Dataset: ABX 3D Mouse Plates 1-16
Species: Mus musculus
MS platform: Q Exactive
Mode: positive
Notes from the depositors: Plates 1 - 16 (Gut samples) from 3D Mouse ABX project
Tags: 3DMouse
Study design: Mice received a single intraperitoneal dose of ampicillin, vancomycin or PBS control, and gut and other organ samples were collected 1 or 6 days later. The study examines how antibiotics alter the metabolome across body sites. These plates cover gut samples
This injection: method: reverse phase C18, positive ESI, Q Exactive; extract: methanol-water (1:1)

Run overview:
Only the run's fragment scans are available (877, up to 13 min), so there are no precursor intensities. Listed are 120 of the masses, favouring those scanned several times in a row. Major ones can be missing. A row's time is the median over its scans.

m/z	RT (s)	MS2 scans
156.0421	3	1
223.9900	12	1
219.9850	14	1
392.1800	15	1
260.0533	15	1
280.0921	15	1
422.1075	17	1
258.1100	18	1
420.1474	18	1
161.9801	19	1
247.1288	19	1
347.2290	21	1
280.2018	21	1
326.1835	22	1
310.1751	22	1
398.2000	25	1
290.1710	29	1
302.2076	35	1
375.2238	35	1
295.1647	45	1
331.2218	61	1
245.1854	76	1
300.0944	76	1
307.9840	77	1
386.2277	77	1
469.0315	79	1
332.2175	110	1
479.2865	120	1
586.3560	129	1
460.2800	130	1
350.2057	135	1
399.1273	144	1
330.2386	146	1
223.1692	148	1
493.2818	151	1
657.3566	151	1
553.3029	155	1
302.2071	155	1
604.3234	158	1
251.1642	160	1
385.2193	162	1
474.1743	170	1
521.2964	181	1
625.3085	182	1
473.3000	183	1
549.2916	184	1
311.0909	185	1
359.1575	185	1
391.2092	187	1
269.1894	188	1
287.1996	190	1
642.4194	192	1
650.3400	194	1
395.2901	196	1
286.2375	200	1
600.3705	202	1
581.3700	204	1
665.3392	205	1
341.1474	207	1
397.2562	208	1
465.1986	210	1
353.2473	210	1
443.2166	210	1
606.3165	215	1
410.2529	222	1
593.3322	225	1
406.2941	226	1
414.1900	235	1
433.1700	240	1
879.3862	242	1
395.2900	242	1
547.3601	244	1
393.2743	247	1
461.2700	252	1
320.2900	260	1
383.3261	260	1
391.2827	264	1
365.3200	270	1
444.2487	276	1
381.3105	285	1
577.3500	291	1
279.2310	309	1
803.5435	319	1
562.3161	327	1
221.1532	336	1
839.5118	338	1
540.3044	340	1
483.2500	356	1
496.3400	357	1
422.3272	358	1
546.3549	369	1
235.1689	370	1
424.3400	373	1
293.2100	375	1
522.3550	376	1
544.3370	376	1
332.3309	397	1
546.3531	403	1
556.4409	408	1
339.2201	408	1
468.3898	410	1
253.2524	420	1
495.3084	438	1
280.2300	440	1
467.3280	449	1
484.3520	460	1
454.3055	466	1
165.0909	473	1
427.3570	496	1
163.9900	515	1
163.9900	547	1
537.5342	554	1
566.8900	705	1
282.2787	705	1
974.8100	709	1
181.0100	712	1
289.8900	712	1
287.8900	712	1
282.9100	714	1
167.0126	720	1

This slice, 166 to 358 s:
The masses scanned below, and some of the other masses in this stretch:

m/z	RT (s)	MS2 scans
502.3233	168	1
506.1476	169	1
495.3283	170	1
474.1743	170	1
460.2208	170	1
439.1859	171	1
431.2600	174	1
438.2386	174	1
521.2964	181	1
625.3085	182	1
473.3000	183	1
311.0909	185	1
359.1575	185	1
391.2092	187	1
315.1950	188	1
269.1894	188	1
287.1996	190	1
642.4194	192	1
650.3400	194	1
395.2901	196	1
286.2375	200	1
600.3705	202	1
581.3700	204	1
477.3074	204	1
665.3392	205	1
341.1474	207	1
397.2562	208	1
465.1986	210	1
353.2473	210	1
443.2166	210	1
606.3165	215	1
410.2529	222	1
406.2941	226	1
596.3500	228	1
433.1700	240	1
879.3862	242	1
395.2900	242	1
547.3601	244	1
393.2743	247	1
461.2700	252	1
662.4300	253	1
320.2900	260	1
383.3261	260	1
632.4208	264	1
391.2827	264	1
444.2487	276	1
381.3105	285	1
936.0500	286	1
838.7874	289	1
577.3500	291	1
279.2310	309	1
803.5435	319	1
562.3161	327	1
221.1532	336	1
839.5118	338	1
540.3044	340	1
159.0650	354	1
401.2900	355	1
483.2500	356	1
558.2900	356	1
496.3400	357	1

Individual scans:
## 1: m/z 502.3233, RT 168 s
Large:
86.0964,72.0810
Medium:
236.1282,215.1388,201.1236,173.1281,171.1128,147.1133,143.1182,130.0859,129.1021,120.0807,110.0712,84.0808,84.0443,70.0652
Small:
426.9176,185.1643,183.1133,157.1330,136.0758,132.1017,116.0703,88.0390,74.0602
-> Best ion formula, uncertain: C23H44N5O7+.
Peaks:
  m/z 70.0652 C4H8N+
  m/z 72.0810 C4H10N+
  m/z 74.0602 C3H8NO+
  m/z 84.0443 C4H6NO+
  m/z 84.0808 C5H10N+
  m/z 86.0964 C5H12N+
  m/z 110.0712 C5H8N3+
  m/z 120.0807 C8H10N+
  m/z 129.1021 C6H13N2O+
  m/z 130.0859 C6H12NO2+
  m/z 132.1017 C6H14NO2+
  m/z 136.0758 C8H10NO+
  m/z 143.1182 C7H15N2O+
  m/z 147.1133 C6H15N2O2+
  m/z 171.1128 C8H15N2O2+
  m/z 173.1281 C8H17N2O2+
  m/z 185.1643 C10H21N2O+
  m/z 201.1236 C9H17N2O3+
  m/z 215.1388 C10H19N2O3+
  m/z 236.1282 C13H18NO3+

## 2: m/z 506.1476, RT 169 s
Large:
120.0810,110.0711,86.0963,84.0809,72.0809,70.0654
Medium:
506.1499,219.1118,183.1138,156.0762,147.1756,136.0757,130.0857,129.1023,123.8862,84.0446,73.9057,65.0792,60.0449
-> Small ions: 156.0762 C6H10N3O2+, 136.0757 C8H10NO+, 129.1023 C6H13N2O+, 120.0810 C8H10N+, 110.0711 C5H8N3+, 86.0963 C5H12N+, 84.0809 C5H10N+, 84.0446 C4H6NO+, 72.0809 C4H10N+, 70.0654 C4H8N+, 60.0449 C2H6NO+. Commonly read as 120.0810 (phenylalanine immonium), 110.0711 (histidine immonium), 86.0963 (leucine or isoleucine immonium), though other structures fit. Formula: undetermined. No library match.

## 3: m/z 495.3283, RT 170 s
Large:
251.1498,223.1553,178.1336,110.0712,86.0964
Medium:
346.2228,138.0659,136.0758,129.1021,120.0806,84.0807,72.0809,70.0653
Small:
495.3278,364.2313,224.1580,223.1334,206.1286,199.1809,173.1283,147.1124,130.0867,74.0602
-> Ion C24H43N6O5+, likely [M+H]+ of C24H42N6O5; structure open.
Peaks:
  m/z 70.0653 C4H8N+
  m/z 72.0809 C4H10N+
  m/z 84.0807 C5H10N+
  m/z 86.0964 C5H12N+
  m/z 110.0712 C5H8N3+
  m/z 120.0806 C8H10N+
  m/z 129.1021 C6H13N2O+
  m/z 136.0758 C8H10NO+
  m/z 138.0659 C6H8N3O+
  m/z 147.1124 C6H15N2O2+
  m/z 178.1336 C10H16N3+
  m/z 223.1553 C11H19N4O+
  m/z 251.1498 C12H19N4O2+
  m/z 346.2228 C18H28N5O2+
  m/z 495.3278 C24H43N6O5+ precursor

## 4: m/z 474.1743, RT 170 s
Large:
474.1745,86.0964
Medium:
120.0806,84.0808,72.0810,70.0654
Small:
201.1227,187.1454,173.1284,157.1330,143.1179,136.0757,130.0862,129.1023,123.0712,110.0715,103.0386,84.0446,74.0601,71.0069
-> Small ions: 173.1284 C8H17N2O2+, 143.1179 C7H15N2O+, 136.0757 C8H10NO+, 129.1023 C6H13N2O+, 120.0806 C8H10N+, 86.0964 C5H12N+, 84.0808 C5H10N+, 72.0810 C4H10N+, 70.0654 C4H8N+. Commonly read as 120.0806 (phenylalanine immonium), 86.0964 (leucine or isoleucine immonium), 84.0808 (lysine or pipecolate immonium), though other structures fit. Formula: undetermined. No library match.

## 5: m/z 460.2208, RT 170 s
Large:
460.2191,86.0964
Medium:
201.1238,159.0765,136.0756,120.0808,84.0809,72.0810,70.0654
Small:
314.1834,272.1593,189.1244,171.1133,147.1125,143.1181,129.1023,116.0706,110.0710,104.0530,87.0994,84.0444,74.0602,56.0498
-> Ion C25H31N3NaO4+, likely [M+Na]+ of C25H31N3O4; structure open.
Candidates for C25H31N3O4 [M+Na]+, with the chance of each:
  14% Dicoumaroyl Spermidine, O=C(C=Cc1ccc(O)cc1)NCCCCNCCCNC(=O)C=Cc1ccc(O)cc1
  13% O=C1CC(c2ccc(O)cc2)NCCCN(C(=O)C=Cc2ccc(O)cc2)CCCCN1
  8% Lunarine, O=C1CCC23C=CC(=O)NCCCCNCCCNC(=O)C=Cc4ccc(c2c4)OC3C1
  65% other
Peaks:
  m/z 70.0654 C4H8N+
  m/z 72.0810 C4H10N+
  m/z 84.0444 C4H6NO+
  m/z 84.0809 C5H10N+
  m/z 86.0964 C5H12N+
  m/z 110.0710 C5H8N3+
  m/z 120.0808 C8H10N+
  m/z 129.1023 C6H13N2O+
  m/z 136.0756 C8H10NO+
  m/z 143.1181 C7H15N2O+
  m/z 147.1125 C6H15N2O2+
  m/z 159.0765 C6H11N2O3+
  m/z 171.1133 C8H15N2O2+
  m/z 189.1244 C11H18NaO+
  m/z 201.1238 C9H17N2O3+
  m/z 460.2191 C25H31N3NaO4+ precursor

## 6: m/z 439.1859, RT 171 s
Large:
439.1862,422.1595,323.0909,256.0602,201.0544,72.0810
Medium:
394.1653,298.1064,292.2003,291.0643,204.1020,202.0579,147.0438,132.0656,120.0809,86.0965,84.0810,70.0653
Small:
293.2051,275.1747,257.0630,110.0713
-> Best ion formula, uncertain: C24H27N2O6+.
Peaks:
  m/z 70.0653 C4H8N+
  m/z 72.0810 C4H10N+
  m/z 84.0810 C5H10N+
  m/z 86.0965 C5H12N+
  m/z 120.0809 C8H10N+
  m/z 132.0656 C5H10NO3+
  m/z 147.0438 C9H7O2+
  m/z 201.0544 C12H9O3+
  m/z 204.1020 C12H14NO2+
  m/z 256.0602 C14H10NO4+
  m/z 275.1747 C16H23N2O2+
  m/z 291.0643 C18H11O4+
  m/z 298.1064 C17H16NO4+
  m/z 323.0909 C19H15O5+
  m/z 394.1653 C23H24NO5+
  m/z 422.1595 C24H24NO6+
  m/z 439.1862 C24H27N2O6+ precursor

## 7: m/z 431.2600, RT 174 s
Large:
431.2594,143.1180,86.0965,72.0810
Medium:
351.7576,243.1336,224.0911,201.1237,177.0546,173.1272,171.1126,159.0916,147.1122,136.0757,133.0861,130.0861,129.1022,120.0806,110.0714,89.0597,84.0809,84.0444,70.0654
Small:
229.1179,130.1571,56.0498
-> Small ions: 159.0916 C10H11N2+, 147.1122 C6H15N2O2+, 143.1180 C7H15N2O+, 136.0757 C8H10NO+, 133.0861 C6H13O3+, 130.0861 C6H12NO2+, 129.1022 C6H13N2O+, 120.0806 C8H10N+, 110.0714 C5H8N3+, 89.0597 C4H9O2+, 86.0965 C5H12N+, 84.0809 C5H10N+, 84.0444 C4H6NO+, 72.0810 C4H10N+, 70.0654 C4H8N+. Commonly read as 120.0806 (phenylalanine immonium), 110.0714 (histidine immonium), 86.0965 (leucine or isoleucine immonium), though other structures fit. Formula: undetermined. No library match.

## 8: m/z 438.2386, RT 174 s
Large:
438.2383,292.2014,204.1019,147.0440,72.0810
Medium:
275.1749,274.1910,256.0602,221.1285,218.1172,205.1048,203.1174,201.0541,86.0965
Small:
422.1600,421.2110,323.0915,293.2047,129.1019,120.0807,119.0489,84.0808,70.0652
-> Comes out with scan 5, and the two masses fit one molecule, C25H31N3O4, as [M+Na]+ there and [M+H]+ here. Formula C25H31N3O4, ion [M+H]+. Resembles Dicoumaroyl Spermidine (O=C(C=Cc1ccc(O)cc1)NCCCCNCCCNC(=O)C=Cc1ccc(O)cc1) but not peak for peak; possibly an isomer. (Benzenoids > Benzene and substituted derivatives).
Peaks:
  m/z 72.0810 C4H10N+
  m/z 119.0489 C8H7O+
  m/z 147.0440 C9H7O2+
  m/z 203.1174 C12H15N2O+
  m/z 204.1019 C12H14NO2+
  m/z 221.1285 C12H17N2O2+
  m/z 274.1910 C16H24N3O+
  m/z 275.1749 C16H23N2O2+
  m/z 292.2014 C16H26N3O2+
  m/z 421.2110 C25H29N2O4+
  m/z 438.2383 C25H32N3O4+ precursor

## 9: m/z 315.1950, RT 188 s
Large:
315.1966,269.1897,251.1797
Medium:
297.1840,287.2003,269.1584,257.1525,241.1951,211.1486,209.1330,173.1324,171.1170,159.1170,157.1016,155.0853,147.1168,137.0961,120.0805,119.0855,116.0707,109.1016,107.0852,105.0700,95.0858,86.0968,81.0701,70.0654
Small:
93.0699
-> Level 4: C20H27O3+.
Peaks:
  m/z 81.0701 C6H9+
  m/z 93.0699 C7H9+
  m/z 95.0858 C7H11+
  m/z 105.0700 C8H9+
  m/z 107.0852 C8H11+
  m/z 109.1016 C8H13+
  m/z 119.0855 C9H11+
  m/z 137.0961 C9H13O+
  m/z 147.1168 C11H15+
  m/z 155.0853 C12H11+
  m/z 157.1016 C12H13+
  m/z 159.1170 C12H15+
  m/z 171.1170 C13H15+
  m/z 173.1324 C13H17+
  m/z 209.1330 C16H17+
  m/z 211.1486 C16H19+
  m/z 241.1951 C18H25+
  m/z 251.1797 C19H23+
  m/z 257.1525 C17H21O2+
  m/z 269.1897 C19H25O+
  m/z 287.2003 C19H27O2+
  m/z 297.1840 C20H25O2+
  m/z 315.1966 C20H27O3+ precursor

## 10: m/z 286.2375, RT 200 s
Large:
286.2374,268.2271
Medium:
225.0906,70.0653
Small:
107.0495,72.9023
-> Ion formula C16H32NO3+; adduct and structure open.
Peaks:
  m/z 70.0653 C4H8N+
  m/z 107.0495 C7H7O+
  m/z 268.2271 C16H30NO2+
  m/z 286.2374 C16H32NO3+ precursor

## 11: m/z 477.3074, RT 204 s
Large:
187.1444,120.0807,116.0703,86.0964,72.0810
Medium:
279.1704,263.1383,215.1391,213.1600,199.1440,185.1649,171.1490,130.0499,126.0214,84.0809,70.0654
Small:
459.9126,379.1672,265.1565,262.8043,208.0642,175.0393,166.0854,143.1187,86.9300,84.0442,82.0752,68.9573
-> Ion C25H41N4O5+, likely [M+H]+ of C25H40N4O5; structure open. Class: Polypeptides.
Peaks:
  m/z 70.0654 C4H8N+
  m/z 72.0810 C4H10N+
  m/z 84.0809 C5H10N+
  m/z 86.0964 C5H12N+
  m/z 116.0703 C5H10NO2+
  m/z 120.0807 C8H10N+
  m/z 130.0499 C5H8NO3+
  m/z 171.1490 C9H19N2O+
  m/z 175.0393 C10H7O3+
  m/z 185.1649 C10H21N2O+
  m/z 187.1444 C9H19N2O2+
  m/z 199.1440 C10H19N2O2+
  m/z 213.1600 C11H21N2O2+
  m/z 215.1391 C10H19N2O3+
  m/z 263.1383 C14H19N2O3+
  m/z 279.1704 C15H23N2O3+

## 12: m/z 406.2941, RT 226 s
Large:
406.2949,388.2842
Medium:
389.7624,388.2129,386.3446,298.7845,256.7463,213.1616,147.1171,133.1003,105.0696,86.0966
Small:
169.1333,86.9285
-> Best ion formula, uncertain: C24H40NO4+.
Peaks:
  m/z 86.0966 C5H12N+
  m/z 105.0696 C8H9+
  m/z 133.1003 C10H13+
  m/z 147.1171 C11H15+
  m/z 388.2842 C24H38NO3+
  m/z 406.2949 C24H40NO4+ precursor

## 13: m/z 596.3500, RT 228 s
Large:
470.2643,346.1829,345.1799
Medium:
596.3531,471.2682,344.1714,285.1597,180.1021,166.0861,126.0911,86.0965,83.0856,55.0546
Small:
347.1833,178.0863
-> Small ions: 86.0965 C5H12N+, 83.0856 C6H11+, 55.0546 C4H7+. Formula: undetermined. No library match.

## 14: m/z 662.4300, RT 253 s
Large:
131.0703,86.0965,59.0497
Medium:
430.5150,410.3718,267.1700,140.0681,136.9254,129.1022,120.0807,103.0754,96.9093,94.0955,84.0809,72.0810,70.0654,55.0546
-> Small ions: 131.0703 C6H11O3+, 129.1022 C6H13N2O+, 120.0807 C8H10N+, 103.0754 C5H11O2+, 86.0965 C5H12N+, 84.0809 C5H10N+, 72.0810 C4H10N+, 70.0654 C4H8N+, 59.0497 C3H7O+, 55.0546 C4H7+. Commonly read as 86.0965 (leucine or isoleucine immonium), 70.0654 (proline immonium), though other structures fit. Formula: undetermined. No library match.

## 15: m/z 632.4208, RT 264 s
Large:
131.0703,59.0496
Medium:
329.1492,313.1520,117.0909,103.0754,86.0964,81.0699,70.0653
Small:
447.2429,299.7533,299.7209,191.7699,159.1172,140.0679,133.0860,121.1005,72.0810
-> Small ions: 131.0703 C6H11O3+, 117.0909 C6H13O2+, 103.0754 C5H11O2+, 86.0964 C5H12N+, 81.0699 C6H9+, 70.0653 C4H8N+, 59.0496 C3H7O+. Formula: undetermined. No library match.

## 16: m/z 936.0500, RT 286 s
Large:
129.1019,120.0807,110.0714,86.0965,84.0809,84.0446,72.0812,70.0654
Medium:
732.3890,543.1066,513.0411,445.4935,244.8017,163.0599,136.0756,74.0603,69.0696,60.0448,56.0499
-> Small ions: 136.0756 C8H10NO+, 120.0807 C8H10N+, 110.0714 C5H8N3+, 86.0965 C5H12N+, 84.0809 C5H10N+, 84.0446 C4H6NO+, 74.0603 C3H8NO+, 72.0812 C4H10N+, 70.0654 C4H8N+, 69.0696 C5H9+, 60.0448 C2H6NO+, 56.0499 C3H6N+. Commonly read as 120.0807 (phenylalanine immonium), 110.0714 (histidine immonium), 86.0965 (leucine or isoleucine immonium), though other structures fit. Formula: undetermined. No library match.

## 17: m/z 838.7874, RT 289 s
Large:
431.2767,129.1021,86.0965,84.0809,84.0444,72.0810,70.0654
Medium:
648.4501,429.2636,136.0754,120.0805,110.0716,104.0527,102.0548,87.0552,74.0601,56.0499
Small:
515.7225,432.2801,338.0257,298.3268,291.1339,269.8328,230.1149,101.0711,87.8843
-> Small ions: 129.1021 C6H13N2O+, 120.0805 C8H10N+, 102.0548 C4H8NO2+, 87.0552 C3H7N2O+, 86.0965 C5H12N+, 84.0809 C5H10N+, 84.0444 C4H6NO+, 74.0601 C3H8NO+, 72.0810 C4H10N+, 70.0654 C4H8N+, 56.0499 C3H6N+. Commonly read as 120.0805 (phenylalanine immonium), 86.0965 (leucine or isoleucine immonium), 84.0809 (lysine or pipecolate immonium), though other structures fit. Formula: undetermined. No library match.

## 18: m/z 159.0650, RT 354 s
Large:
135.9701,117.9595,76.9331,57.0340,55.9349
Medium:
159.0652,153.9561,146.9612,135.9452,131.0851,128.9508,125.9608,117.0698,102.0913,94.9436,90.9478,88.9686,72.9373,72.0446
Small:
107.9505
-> Ion C7H11O4+, likely [M+H]+ of C7H10O4; structure open. Much of the strong signal is not assigned to this ion.

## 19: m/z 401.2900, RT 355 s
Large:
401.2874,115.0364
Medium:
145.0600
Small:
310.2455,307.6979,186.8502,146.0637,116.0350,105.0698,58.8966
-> Small ions: 116.0350 C4H6NO3+, 105.0698 C8H9+. Formula: undetermined. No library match.

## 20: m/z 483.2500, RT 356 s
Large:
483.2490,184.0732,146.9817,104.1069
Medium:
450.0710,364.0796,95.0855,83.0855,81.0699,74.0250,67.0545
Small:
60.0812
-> Small ions: 104.1069 C5H14NO+, 95.0855 C7H11+, 83.0855 C6H11+, 81.0699 C6H9+, 67.0545 C5H7+, 60.0812 C3H10N+. Commonly read as 104.1069 (choline), though other structures fit. Formula: undetermined. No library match.

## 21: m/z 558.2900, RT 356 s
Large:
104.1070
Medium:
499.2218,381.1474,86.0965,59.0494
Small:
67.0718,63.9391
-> Small ions: 104.1070 C5H14NO+, 86.0965 C5H12N+, 59.0494 C3H7O+. Commonly read as 104.1070 (choline), 86.0965 (leucine or isoleucine immonium), though other structures fit. Formula: undetermined. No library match.

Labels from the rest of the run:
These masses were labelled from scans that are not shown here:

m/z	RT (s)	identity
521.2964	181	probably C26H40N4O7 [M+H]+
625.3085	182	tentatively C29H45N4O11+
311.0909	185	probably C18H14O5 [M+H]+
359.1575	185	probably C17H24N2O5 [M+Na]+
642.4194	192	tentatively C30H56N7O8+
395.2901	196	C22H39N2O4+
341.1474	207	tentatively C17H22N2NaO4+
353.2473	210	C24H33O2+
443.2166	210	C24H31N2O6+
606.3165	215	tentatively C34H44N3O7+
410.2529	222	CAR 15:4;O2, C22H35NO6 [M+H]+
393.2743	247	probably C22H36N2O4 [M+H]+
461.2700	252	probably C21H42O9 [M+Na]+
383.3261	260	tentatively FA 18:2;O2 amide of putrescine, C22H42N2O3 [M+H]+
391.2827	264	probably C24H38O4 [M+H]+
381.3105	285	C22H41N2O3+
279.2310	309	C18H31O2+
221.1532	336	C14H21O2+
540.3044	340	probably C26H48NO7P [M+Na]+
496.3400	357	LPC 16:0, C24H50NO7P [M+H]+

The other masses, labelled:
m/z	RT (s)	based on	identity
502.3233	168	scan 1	tentatively C23H44N5O7+
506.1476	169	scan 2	unknown
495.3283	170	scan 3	probably C24H42N6O5 [M+H]+
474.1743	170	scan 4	unknown
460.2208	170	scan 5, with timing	probably [M+Na]+ of the molecule that gives 438.2386 (tentatively Dicoumaroyl Spermidine or an isomer)
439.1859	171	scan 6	tentatively C24H27N2O6+
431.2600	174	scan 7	unknown
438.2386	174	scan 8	tentatively Dicoumaroyl Spermidine or an isomer, C25H31N3O4 [M+H]+
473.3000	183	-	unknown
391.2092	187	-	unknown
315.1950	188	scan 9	C20H27O3+
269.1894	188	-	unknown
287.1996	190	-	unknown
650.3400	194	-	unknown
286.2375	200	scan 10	C16H32NO3+
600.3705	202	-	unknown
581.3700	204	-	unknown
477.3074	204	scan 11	probably C25H40N4O5 [M+H]+
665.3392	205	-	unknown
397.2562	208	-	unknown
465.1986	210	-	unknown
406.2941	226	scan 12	tentatively C24H40NO4+
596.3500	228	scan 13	unknown
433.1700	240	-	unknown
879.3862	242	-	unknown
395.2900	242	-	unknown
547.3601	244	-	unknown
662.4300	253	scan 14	unknown
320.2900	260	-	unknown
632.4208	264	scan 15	unknown
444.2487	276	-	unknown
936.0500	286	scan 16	unknown
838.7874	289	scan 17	unknown
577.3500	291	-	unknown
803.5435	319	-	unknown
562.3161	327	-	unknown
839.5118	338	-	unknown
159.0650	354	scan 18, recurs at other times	probably C7H10O4 [M+H]+ (the spectrum may be mixed) (perhaps background, or a peak's tail)
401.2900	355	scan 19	unknown
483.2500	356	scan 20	unknown
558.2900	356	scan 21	unknown

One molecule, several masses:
- At 174 s, 2 masses probably come from one molecule, tentatively Dicoumaroyl Spermidine or an isomer (C25H31N3O4): 438.2386 [M+H]+ and 460.2208 [M+Na]+.